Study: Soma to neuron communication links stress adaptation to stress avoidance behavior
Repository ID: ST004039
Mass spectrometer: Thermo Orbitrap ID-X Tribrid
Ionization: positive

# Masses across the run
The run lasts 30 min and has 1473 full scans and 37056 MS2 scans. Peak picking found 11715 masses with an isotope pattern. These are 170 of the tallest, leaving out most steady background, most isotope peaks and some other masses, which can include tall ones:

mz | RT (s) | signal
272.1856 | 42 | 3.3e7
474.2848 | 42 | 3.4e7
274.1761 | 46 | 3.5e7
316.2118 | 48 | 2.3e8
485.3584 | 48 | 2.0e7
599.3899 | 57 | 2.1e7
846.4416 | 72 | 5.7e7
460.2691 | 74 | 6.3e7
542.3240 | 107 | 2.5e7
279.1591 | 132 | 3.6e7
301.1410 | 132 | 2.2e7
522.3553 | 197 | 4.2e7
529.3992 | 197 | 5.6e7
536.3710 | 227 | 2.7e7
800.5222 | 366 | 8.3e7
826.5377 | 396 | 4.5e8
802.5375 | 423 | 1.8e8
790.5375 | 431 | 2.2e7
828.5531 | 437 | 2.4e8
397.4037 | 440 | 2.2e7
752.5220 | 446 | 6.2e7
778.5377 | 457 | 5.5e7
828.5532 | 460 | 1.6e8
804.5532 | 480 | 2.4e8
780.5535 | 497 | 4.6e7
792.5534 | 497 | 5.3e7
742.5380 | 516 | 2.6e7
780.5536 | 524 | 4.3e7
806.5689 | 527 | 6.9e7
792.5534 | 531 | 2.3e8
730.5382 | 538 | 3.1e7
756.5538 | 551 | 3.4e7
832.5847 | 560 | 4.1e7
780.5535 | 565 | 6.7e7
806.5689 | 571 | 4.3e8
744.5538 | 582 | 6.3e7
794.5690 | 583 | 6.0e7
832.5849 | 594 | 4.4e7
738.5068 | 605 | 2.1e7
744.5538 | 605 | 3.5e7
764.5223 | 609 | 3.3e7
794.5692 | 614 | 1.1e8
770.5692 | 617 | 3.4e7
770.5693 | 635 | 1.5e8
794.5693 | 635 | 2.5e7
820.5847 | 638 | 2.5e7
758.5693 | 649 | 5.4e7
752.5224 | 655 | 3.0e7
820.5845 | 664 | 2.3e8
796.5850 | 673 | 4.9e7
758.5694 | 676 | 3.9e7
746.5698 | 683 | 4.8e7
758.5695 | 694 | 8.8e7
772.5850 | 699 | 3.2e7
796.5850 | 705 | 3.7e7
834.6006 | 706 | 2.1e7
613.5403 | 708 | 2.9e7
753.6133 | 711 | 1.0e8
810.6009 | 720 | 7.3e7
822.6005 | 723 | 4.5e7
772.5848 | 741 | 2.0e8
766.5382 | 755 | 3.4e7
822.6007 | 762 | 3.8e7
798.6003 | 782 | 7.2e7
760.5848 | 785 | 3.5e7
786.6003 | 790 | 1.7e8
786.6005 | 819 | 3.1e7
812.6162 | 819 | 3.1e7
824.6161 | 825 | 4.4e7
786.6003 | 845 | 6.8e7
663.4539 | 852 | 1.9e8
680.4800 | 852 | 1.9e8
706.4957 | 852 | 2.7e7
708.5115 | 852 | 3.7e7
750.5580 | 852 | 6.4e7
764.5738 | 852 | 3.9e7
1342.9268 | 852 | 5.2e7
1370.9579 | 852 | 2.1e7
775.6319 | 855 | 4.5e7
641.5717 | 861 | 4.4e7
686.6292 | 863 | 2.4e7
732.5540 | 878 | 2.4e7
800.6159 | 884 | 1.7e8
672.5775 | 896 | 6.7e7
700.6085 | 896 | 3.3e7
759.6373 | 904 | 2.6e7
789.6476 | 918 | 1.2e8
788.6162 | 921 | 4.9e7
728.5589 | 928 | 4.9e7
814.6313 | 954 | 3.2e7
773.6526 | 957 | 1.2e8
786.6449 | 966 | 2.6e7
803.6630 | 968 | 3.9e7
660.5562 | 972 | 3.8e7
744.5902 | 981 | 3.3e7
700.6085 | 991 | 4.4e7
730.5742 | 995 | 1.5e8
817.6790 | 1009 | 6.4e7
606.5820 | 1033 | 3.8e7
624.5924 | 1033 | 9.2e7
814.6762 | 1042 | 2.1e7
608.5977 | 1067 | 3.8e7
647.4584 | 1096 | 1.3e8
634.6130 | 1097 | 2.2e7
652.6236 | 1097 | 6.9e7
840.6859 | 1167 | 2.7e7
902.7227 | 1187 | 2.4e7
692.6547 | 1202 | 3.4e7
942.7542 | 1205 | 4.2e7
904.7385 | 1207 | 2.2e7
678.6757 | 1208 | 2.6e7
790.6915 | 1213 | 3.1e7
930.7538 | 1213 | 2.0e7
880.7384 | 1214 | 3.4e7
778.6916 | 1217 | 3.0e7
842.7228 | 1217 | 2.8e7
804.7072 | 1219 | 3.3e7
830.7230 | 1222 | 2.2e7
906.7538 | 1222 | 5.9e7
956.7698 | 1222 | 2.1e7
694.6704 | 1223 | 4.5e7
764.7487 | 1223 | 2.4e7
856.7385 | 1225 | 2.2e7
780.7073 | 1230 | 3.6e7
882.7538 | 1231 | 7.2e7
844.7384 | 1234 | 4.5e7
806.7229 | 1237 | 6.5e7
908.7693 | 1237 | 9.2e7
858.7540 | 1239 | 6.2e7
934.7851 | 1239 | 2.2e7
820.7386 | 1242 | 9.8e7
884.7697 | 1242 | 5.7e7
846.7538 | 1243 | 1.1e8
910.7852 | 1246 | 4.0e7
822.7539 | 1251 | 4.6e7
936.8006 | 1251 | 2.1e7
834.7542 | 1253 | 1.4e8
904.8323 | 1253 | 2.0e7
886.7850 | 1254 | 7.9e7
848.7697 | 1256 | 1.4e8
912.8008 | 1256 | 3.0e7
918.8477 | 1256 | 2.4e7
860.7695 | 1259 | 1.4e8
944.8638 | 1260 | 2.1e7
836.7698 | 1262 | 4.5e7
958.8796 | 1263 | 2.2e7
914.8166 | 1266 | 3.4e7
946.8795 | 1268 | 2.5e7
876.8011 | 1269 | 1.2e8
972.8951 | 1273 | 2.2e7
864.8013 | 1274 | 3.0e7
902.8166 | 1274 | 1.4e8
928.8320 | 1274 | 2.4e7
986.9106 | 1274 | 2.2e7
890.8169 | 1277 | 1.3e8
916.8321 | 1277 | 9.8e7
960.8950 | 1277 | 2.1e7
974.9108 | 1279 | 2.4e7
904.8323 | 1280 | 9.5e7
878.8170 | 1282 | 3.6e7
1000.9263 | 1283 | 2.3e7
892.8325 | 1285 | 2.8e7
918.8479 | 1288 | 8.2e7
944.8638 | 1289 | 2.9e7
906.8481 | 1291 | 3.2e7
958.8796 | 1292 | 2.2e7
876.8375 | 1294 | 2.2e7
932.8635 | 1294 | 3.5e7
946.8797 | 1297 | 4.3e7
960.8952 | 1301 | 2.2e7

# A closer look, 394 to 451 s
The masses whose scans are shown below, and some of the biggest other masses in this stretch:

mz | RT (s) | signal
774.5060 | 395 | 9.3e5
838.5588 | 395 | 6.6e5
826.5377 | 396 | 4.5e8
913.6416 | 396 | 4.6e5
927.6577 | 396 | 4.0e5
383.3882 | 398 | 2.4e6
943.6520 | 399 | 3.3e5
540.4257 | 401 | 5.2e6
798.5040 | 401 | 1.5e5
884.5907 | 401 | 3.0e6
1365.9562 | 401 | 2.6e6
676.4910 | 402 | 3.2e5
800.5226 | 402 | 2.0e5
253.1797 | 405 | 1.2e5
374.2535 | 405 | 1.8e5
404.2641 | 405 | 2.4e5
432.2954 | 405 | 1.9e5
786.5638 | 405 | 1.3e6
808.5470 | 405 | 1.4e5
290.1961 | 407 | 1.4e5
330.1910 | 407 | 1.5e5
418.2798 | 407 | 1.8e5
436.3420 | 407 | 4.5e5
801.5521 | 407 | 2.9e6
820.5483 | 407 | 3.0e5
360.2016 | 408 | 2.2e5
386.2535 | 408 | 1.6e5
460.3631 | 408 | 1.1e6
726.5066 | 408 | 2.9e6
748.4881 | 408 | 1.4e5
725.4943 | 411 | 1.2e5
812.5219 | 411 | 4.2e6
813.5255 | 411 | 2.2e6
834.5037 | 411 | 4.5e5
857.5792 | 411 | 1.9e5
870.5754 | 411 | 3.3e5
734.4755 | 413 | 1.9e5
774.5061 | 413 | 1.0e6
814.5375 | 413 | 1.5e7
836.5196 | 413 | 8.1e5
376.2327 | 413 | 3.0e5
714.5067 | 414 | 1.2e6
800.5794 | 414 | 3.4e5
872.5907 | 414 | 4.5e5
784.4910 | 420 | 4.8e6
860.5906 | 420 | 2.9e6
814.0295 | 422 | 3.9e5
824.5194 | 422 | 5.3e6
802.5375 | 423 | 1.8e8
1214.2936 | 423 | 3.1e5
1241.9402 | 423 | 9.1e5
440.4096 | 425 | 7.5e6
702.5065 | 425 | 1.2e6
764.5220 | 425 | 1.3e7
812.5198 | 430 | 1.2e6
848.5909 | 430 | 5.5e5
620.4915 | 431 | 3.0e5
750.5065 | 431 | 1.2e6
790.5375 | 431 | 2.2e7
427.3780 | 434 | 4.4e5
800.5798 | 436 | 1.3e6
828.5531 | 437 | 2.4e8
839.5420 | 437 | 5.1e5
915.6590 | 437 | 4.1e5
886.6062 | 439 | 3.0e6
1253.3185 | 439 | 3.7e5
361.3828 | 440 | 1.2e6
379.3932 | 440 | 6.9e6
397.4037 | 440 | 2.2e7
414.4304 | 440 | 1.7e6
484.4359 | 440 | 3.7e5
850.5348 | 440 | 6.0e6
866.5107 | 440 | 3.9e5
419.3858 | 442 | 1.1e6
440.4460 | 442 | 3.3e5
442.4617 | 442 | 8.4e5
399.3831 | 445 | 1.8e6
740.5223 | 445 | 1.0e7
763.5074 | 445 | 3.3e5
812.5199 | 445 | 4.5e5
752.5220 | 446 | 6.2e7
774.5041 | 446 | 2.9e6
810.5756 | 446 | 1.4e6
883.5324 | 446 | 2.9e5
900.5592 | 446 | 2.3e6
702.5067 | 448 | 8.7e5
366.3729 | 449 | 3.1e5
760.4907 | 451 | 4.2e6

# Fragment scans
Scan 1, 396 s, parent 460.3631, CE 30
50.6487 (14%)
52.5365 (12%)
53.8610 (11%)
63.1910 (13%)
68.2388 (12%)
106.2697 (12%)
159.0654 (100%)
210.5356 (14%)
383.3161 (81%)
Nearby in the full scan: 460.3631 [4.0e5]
Tentative composition C25H50NO6+.
Annotated peaks: m/z 383.3161 C23H43O4+ (C2H7NO2 lost) | m/z 159.0654 C7H11O4+

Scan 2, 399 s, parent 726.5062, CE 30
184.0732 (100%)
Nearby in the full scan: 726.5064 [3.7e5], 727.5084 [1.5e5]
Ion formula C40H73NO8P+; adduct and structure open. Confidence 0.91. Likely class: Glycerophospholipids.
Annotated peaks: m/z 184.0732 C5H15NO4P+

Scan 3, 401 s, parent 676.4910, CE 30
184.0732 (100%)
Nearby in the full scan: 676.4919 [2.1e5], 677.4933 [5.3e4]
[M+H]+ of PC 28:1, C36H70NO8P (rule-based lipid annotation). Only the total of carbons and double bonds is known.
Annotated peaks: m/z 184.0732 C5H15NO4P+

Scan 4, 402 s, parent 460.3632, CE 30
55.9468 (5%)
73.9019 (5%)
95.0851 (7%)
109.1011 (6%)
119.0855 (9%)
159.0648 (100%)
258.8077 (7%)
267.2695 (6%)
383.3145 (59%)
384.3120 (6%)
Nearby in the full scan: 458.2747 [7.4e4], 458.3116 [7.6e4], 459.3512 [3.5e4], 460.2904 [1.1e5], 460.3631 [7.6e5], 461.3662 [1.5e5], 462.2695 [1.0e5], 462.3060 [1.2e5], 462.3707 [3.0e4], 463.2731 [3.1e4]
Ion formula C25H50NO6+; adduct and structure open. Confidence 0.99. Likely class: Glycerolipids.
Annotated peaks: m/z 383.3145 C23H43O4+ (C2H7NO2 lost) | m/z 159.0648 C7H11O4+ | m/z 119.0855 C9H11+ | m/z 109.1011 C8H13+ | m/z 95.0851 C7H11+

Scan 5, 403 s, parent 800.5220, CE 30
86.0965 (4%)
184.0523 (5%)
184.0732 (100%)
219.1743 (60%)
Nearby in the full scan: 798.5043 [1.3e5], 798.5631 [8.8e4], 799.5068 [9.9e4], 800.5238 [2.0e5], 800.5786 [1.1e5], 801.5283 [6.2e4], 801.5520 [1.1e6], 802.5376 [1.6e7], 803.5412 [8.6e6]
Fragments are those of a phosphatidylcholine. Mass fits PC 38:9, C46H74NO8P, as [M+H]+. Only the total of carbons and double bonds is known.
Annotated peaks: m/z 219.1743 C15H23O+ | m/z 184.0732 C5H15NO4P+ | m/z 86.0965 C5H12N+

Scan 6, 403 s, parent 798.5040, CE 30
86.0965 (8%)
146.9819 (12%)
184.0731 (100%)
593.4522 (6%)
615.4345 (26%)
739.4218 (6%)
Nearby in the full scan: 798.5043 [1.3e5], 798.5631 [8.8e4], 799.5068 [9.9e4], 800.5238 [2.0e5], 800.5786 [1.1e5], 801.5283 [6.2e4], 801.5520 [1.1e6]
Ion formula C44H74NNaO8P+; adduct and structure open. Confidence 0.97. Likely class: Glycerophospholipids.
Annotated peaks: m/z 615.4345 C32H65NaO7P+ | m/z 146.9819 C2H5NaO4P+ | m/z 86.0965 C5H12N+

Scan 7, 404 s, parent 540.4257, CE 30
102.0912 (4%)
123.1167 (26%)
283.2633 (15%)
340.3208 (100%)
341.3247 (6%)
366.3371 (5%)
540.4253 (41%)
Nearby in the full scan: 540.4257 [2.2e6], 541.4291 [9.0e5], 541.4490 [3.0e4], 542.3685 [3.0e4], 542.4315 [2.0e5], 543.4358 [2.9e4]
Ion formula C31H58NO6+; adduct and structure open. Confidence 0.96. Likely class: Fatty Acyls.
Annotated peaks: m/z 540.4253 precursor | m/z 366.3371 C23H44NO2+ | m/z 340.3208 C21H42NO2+ | m/z 283.2633 C18H35O2+ | m/z 123.1167 C9H15+ | m/z 102.0912 C5H12NO+

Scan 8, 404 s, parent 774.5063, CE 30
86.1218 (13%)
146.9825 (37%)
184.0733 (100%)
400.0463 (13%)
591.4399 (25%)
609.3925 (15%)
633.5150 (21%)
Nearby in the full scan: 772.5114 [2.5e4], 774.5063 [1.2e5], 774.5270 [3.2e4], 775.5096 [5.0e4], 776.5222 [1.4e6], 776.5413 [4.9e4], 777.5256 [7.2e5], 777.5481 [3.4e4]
Ion formula C42H74NNaO8P+; adduct and structure open. Confidence 0.96. Likely class: Glycerophospholipids.
Annotated peaks: m/z 591.4399 C39H59O4+ | m/z 146.9825 C2H5NaO4P+

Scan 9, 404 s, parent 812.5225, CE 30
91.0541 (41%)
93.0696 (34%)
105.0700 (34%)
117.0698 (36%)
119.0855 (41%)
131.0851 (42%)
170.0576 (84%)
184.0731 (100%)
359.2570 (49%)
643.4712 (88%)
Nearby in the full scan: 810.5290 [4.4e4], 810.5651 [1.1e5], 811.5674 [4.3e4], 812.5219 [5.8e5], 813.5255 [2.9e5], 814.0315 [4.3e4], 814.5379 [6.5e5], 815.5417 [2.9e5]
Ion formula C47H75NO8P+; adduct and structure open. Confidence 1.00. Likely class: Glycerophospholipids.
Annotated peaks: m/z 643.4712 C43H63O4+ | m/z 359.2570 C23H35O3+ | m/z 184.0731 C5H15NO4P+ | m/z 170.0576 C4H13NO4P+ | m/z 131.0851 C10H11+ | m/z 119.0855 C9H11+ | m/z 117.0698 C9H9+ | m/z 105.0700 C8H9+ | m/z 93.0696 C7H9+ | m/z 91.0541 C7H7+

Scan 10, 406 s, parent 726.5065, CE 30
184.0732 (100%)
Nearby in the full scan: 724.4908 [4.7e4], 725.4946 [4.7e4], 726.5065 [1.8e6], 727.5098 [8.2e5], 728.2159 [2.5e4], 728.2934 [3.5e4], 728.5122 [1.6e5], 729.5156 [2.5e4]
C40H73NO8P+; most likely C40H72NO8P as [M+H]+. No structure assigned. Confidence 0.95. Likely class: Glycerophospholipids.
Annotated peaks: m/z 184.0732 C5H15NO4P+

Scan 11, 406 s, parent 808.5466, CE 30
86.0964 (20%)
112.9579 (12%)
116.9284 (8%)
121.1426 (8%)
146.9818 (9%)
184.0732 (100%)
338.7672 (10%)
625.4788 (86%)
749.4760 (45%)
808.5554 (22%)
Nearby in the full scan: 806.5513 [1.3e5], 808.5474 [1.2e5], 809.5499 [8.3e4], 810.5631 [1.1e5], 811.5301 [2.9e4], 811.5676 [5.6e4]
Ion formula C43H80NNaO9P+; adduct and structure open. Confidence 0.92. Likely class: Glycerophospholipids. Another ion of the same compound would help confirm this.
Annotated peaks: m/z 146.9818 C2H5NaO4P+ | m/z 86.0964 C5H12N+

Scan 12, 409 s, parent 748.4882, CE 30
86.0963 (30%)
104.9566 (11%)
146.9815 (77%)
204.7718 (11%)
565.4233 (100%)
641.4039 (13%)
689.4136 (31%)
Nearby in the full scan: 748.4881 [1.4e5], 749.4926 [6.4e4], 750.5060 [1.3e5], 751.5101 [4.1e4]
Elutes with scan 10, and the two masses fit one molecule, C40H72NO8P, as [M+H]+ there and [M+Na]+ here. Lipid PC 32:4 (C40H72NO8P, [M+Na]+); chains and positions are not fixed. Confidence 0.98.
Annotated peaks: m/z 689.4136 C37H63NaO8P+ (C3H9N lost) | m/z 641.4039 C34H60NO8P+• | m/z 146.9815 C2H5NaO4P+ | m/z 86.0963 C5H12N+

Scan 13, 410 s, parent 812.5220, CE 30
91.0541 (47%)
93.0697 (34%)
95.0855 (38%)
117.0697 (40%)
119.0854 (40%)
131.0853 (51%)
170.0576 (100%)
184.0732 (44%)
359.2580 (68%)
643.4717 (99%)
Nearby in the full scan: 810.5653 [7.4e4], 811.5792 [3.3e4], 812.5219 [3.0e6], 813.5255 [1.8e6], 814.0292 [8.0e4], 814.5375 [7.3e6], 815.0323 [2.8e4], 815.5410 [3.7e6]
C47H75NO8P+; most likely C47H74NO8P as [M+H]+. No structure assigned. Confidence 0.99. Likely class: Glycerophospholipids.
Annotated peaks: m/z 643.4717 C43H63O4+ | m/z 359.2580 C23H35O3+ | m/z 184.0732 C5H15NO4P+ | m/z 170.0576 C4H13NO4P+ | m/z 131.0853 C10H11+ | m/z 119.0854 C9H11+ | m/z 117.0697 C9H9+ | m/z 95.0855 C7H11+ | m/z 93.0697 C7H9+ | m/z 91.0541 C7H7+
Possible structures for C47H74NO8P [M+H]+ (probability): 0.43 CCC=CCC=CCC=CCC=CCC=CCCCC(=O)OCC(COP(=O)(O)OCCN(C)C)OC(=O)CCCC=CCC=CCC=CCC=CCC=CCC | 0.57 other

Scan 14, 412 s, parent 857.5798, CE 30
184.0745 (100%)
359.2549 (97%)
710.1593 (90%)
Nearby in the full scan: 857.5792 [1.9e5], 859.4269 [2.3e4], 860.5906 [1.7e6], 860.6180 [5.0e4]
Tentatively the lipid PE 44:10 (C49H78NO8P, [M+NH4]+).

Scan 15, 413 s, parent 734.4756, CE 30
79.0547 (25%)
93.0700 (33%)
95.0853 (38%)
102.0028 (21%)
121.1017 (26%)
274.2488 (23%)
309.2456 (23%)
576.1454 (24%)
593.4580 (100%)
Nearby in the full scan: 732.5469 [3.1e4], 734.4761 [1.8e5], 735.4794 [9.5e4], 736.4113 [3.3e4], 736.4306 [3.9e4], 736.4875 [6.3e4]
PE 36:7, C41H68NO8P, [M+H]+; phosphatidylethanolamine by its class-specific fragments. Sum composition; the individual chains are not resolved.
Annotated peaks: m/z 309.2456 C22H31N+• | m/z 121.1017 C9H13+ | m/z 95.0853 C7H11+ | m/z 93.0700 C7H9+ | m/z 79.0547 C6H7+

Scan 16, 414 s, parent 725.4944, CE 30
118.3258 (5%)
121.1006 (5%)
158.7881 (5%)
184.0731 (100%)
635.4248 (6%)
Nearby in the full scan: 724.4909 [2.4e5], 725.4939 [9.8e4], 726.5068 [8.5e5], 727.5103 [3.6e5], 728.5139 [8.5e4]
Tentative composition C38H72NNaO8P+. The selected precursor is its M+1 isotope peak. Confidence 0.67.

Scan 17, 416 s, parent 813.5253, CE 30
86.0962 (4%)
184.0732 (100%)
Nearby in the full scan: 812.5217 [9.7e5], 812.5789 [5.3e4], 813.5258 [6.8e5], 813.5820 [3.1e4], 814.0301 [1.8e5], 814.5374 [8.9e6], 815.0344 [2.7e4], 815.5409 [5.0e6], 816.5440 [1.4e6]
Tentative composition C45H76NNaO8P+. The selected precursor is its M+1 isotope peak. Confidence 0.80.

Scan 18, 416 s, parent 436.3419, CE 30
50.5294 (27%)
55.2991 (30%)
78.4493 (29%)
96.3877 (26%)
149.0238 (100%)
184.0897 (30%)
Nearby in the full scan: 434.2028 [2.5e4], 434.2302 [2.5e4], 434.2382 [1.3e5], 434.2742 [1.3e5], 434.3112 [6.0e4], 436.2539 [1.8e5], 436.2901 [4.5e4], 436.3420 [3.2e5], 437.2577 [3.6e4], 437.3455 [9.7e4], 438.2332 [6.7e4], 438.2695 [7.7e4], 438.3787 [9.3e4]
Ion formula C26H46NO4+; adduct and structure open. A better scan would help confirm this.

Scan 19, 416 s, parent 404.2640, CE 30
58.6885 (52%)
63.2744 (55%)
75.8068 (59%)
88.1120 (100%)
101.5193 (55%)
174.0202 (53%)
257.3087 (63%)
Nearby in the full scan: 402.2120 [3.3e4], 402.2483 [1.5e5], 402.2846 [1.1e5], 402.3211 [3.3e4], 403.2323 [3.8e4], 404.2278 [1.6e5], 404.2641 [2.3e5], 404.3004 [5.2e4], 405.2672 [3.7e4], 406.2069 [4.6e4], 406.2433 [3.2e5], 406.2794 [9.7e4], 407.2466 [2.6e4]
Tentative composition C20H38NO7+. A better scan would help confirm this. Much of the strong signal is not assigned to this ion.

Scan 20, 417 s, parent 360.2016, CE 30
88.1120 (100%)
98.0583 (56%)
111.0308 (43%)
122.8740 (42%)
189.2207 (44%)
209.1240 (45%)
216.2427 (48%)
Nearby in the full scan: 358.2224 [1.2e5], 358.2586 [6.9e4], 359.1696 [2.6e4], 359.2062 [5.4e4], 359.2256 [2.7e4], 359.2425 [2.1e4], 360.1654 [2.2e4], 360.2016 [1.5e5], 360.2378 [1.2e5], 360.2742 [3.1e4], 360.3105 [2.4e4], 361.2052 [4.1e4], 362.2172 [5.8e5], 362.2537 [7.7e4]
Tentative composition C17H30NO7+. Another ion of the same compound would help confirm this. The spectrum may be mixed.

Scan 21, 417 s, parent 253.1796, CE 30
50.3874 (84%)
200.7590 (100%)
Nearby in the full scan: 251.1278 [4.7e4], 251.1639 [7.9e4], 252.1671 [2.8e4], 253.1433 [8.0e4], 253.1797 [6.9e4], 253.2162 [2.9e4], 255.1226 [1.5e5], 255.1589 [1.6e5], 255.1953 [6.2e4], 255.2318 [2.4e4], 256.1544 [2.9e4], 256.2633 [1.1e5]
Tentative composition C15H25O3+. A better scan would help confirm this. Much of the strong signal is not assigned to this ion. The spectrum may be mixed.

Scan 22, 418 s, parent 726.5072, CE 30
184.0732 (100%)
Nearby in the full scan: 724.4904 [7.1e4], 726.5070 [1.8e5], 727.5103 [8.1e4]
Appears at about the same time as scan 12, and the two masses fit one molecule, C40H72NO8P, as [M+Na]+ there and [M+H]+ here. Probably PC 32:4, C40H72NO8P, as [M+H]+. Confidence 0.72.
Annotated peaks: m/z 184.0732 C5H15NO4P+

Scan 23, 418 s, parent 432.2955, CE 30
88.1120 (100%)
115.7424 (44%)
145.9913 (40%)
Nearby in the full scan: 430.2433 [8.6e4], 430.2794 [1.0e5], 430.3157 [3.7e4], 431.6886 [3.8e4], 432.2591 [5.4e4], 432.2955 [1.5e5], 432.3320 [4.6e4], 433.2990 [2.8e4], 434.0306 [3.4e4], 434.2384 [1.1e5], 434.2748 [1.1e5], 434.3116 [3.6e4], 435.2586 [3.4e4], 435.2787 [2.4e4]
Tentative composition C22H42NO7+. A better scan would help confirm this. Confidence 0.88.
Annotated peaks: m/z 88.1120 C5H14N+

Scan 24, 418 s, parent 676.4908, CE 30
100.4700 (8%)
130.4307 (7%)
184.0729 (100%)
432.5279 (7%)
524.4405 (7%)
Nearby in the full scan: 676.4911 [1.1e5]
C36H71NO8P+; most likely C36H70NO8P as [M+H]+. No structure assigned. Confidence 0.92. Likely class: Glycerophospholipids.
Annotated peaks: m/z 184.0729 C5H15NO4P+

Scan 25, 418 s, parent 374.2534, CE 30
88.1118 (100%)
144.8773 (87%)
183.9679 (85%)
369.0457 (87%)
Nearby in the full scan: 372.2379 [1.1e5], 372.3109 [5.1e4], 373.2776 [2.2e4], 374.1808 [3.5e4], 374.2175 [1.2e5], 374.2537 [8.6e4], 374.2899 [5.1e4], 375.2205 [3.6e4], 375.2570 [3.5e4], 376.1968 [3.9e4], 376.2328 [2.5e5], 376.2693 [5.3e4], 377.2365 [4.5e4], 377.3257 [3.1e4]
Tentative composition C19H36NO6+. A better scan would help confirm this. Much of the strong signal is not assigned to this ion. The spectrum may be mixed.

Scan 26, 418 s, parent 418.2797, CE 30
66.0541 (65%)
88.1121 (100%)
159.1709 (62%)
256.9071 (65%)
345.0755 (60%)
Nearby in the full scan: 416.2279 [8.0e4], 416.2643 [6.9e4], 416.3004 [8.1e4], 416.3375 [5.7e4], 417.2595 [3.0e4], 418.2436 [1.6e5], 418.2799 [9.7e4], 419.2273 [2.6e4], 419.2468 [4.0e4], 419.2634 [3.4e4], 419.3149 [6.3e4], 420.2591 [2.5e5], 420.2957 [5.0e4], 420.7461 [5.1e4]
Tentative composition C21H40NO7+. A better scan would help confirm this. Much of the strong signal is not assigned to this ion. The spectrum may be mixed.

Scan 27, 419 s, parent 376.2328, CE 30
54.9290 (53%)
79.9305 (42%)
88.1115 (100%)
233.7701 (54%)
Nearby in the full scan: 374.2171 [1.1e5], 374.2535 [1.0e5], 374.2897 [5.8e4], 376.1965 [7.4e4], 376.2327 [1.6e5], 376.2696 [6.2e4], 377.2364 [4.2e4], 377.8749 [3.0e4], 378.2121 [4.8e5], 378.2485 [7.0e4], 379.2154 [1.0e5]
Tentative composition C18H34NO7+. A better scan would help confirm this. Much of the strong signal is not assigned to this ion.

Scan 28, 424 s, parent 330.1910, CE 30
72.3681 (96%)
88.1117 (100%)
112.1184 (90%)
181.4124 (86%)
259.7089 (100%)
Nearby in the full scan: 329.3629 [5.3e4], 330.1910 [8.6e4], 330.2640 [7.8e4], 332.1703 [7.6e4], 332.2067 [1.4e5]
Tentative composition C16H28NO6+. A better scan would help confirm this. Much of the strong signal is not assigned to this ion.

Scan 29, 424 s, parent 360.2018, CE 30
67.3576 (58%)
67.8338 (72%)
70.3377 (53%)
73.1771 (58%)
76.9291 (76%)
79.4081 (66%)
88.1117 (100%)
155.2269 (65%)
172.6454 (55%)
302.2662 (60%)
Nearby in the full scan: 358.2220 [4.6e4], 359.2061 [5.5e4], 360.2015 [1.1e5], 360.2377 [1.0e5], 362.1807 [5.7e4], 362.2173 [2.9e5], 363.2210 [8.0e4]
Tentative composition C17H30NO7+. Another ion of the same compound would help confirm this. Much of the strong signal is not assigned to this ion.

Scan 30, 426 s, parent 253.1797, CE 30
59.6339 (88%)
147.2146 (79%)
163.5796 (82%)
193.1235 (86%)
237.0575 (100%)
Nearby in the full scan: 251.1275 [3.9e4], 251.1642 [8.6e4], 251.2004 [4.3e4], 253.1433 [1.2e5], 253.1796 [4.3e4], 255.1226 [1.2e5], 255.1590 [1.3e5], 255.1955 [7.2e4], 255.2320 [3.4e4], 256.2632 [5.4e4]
Tentative composition C15H25O3+. A better scan would help confirm this. Much of the strong signal is not assigned to this ion. The spectrum may be mixed.

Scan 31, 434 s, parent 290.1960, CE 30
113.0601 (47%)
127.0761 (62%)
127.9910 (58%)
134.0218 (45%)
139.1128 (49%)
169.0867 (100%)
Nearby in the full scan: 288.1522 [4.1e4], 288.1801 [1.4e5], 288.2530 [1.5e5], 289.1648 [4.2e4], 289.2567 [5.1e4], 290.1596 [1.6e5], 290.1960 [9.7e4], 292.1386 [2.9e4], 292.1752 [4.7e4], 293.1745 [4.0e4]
Tentative composition C14H28NO5+. A better scan would help confirm this. The spectrum may be mixed.

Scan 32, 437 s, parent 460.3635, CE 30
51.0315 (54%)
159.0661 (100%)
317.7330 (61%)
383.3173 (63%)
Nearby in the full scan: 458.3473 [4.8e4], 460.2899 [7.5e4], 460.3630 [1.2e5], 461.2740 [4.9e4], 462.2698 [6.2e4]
Tentative composition C25H50NO6+.

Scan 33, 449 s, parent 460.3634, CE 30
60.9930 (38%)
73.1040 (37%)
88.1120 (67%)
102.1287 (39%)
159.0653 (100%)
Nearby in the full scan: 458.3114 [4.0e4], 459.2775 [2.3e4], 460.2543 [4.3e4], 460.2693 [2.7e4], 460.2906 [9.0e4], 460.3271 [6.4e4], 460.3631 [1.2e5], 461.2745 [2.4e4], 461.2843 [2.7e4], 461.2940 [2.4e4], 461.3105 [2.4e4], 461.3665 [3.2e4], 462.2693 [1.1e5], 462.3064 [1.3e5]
Ion formula C25H50NO6+; adduct and structure open. A better scan would help confirm this. Confidence 0.95. The spectrum may be mixed.
Annotated peaks: m/z 159.0653 C7H11O4+

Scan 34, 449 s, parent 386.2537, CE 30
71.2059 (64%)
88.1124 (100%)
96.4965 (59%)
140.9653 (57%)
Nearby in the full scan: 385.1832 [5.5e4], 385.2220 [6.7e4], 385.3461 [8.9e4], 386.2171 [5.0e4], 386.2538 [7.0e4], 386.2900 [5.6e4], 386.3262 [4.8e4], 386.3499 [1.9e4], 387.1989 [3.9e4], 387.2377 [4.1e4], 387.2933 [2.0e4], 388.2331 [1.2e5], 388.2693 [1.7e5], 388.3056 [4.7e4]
Tentative composition C20H36NO6+. A better scan would help confirm this. Much of the strong signal is not assigned to this ion. The spectrum may be mixed.

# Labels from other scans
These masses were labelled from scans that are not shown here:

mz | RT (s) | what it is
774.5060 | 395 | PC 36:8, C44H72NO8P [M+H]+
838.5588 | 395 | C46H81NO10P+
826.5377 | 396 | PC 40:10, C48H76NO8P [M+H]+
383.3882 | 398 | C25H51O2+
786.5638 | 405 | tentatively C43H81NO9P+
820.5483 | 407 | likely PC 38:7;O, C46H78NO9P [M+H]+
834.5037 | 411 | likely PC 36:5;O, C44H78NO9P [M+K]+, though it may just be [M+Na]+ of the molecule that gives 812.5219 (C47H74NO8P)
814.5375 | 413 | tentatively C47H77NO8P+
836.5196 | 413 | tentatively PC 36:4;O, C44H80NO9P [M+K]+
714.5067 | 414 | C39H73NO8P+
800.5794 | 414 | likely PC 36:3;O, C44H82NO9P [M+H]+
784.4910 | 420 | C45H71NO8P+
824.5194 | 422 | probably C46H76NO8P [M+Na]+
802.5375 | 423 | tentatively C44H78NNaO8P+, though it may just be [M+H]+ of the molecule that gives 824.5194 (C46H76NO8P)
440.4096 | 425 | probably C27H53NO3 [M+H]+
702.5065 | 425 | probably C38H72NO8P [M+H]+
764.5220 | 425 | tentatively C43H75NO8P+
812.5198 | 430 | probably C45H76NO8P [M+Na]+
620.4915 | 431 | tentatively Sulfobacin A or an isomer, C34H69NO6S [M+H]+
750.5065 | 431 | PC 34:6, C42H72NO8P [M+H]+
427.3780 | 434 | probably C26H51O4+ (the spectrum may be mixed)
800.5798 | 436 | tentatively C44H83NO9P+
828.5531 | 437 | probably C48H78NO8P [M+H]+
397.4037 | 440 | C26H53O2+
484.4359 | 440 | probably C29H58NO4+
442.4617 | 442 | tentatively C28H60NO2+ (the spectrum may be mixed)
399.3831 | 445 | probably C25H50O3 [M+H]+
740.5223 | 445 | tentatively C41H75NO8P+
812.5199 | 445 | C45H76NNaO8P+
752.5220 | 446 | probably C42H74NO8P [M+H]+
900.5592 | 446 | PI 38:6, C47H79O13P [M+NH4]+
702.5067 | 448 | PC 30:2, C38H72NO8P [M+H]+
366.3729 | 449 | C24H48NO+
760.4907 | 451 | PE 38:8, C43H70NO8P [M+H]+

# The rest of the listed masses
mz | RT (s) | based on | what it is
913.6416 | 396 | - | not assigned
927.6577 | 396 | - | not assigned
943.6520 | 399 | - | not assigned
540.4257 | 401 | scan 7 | C31H58NO6+
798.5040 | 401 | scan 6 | C44H74NNaO8P+
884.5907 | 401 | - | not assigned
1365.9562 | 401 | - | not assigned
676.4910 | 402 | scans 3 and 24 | PC 28:1, C36H70NO8P [M+H]+
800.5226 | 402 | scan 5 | PC 38:9, C46H74NO8P [M+H]+
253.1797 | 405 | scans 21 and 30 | tentatively C15H25O3+ (the spectrum may be mixed)
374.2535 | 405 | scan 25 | tentatively C19H36NO6+ (the spectrum may be mixed)
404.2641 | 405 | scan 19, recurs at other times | tentatively C20H38NO7+ (the spectrum may be mixed) (perhaps background, or a peak's tail)
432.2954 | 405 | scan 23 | tentatively C22H42NO7+
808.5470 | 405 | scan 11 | probably C43H80NNaO9P+
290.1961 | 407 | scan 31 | tentatively C14H28NO5+ (the spectrum may be mixed)
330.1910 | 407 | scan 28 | tentatively C16H28NO6+ (the spectrum may be mixed)
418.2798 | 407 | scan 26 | tentatively C21H40NO7+ (the spectrum may be mixed)
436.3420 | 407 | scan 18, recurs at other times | probably C26H46NO4+ (perhaps background, or a peak's tail)
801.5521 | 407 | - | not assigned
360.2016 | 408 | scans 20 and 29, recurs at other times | tentatively C17H30NO7+ (the spectrum may be mixed) (perhaps background, or a peak's tail)
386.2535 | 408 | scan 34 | tentatively C20H36NO6+ (the spectrum may be mixed)
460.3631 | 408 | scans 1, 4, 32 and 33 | tentatively C25H50NO6+
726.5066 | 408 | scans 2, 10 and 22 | likely PC 32:4, C40H72NO8P [M+H]+
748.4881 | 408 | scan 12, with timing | probably [M+Na]+ of the molecule that gives 726.5066 (likely PC 32:4)
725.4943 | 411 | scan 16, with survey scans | probably an isotope peak of 724.4910
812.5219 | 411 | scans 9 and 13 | probably C47H74NO8P [M+H]+
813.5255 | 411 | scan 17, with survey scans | probably an isotope peak of 812.5219
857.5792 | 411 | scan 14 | tentatively PE 44:10, C49H78NO8P [M+NH4]+
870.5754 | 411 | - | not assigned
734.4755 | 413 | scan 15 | PE 36:7, C41H68NO8P [M+H]+
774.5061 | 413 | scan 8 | C42H74NNaO8P+
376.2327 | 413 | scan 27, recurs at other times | tentatively C18H34NO7+ (the spectrum may be mixed) (perhaps background, or a peak's tail)
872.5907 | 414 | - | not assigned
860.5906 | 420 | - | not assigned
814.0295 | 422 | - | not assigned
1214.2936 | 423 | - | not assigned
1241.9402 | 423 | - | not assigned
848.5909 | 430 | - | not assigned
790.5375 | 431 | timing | probably [M+H]+ of the molecule that gives 812.5198 (C45H76NO8P)
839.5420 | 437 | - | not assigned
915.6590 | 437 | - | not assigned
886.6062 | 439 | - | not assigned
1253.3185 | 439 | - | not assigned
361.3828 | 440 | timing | probably [M+H-2H2O]+ of the molecule that gives 397.4037 (C26H52O2)
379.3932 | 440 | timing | probably [M+H-H2O]+ of the molecule that gives 397.4037 (C26H52O2)
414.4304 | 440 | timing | probably [M+NH4]+ of the molecule that gives 397.4037 (C26H52O2)
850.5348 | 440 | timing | probably [M+Na]+ of the molecule that gives 828.5531 (C48H78NO8P)
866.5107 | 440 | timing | probably [M+K]+ of the molecule that gives 828.5531 (C48H78NO8P)
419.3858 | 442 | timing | probably [M+Na]+ of the molecule that gives 397.4037 (C26H52O2)
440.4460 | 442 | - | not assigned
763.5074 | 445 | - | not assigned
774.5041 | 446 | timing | probably [M+Na]+ of the molecule that gives 752.5220 (C42H74NO8P)
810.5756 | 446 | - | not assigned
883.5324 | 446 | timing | probably [M+H]+ of the molecule that gives 900.5592 (PI 38:6)

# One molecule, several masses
- At 408 s, 2 masses probably come from one molecule, likely PC 32:4 (C40H72NO8P): 726.5066 [M+H]+ and 748.4881 [M+Na]+.
- At 430 s, 2 masses probably come from one molecule, C45H76NO8P: 812.5198 [M+Na]+ and 790.5375 [M+H]+.
- At 437 s, 3 masses probably come from one molecule, C48H78NO8P: 828.5531 [M+H]+, 850.5348 [M+Na]+ and 866.5107 [M+K]+.
- At 440 s, 5 masses probably come from one molecule, C26H52O2: 397.4037 [M+H]+, 419.3858 [M+Na]+, 414.4304 [M+NH4]+, 379.3932 [M+H-H2O]+ and 361.3828 [M+H-2H2O]+.
- At 446 s, 2 masses probably come from one molecule, PI 38:6 (C47H79O13P): 900.5592 [M+NH4]+ and 883.5324 [M+H]+.
- At 446 s, 2 masses probably come from one molecule, C42H74NO8P: 752.5220 [M+H]+ and 774.5041 [M+Na]+.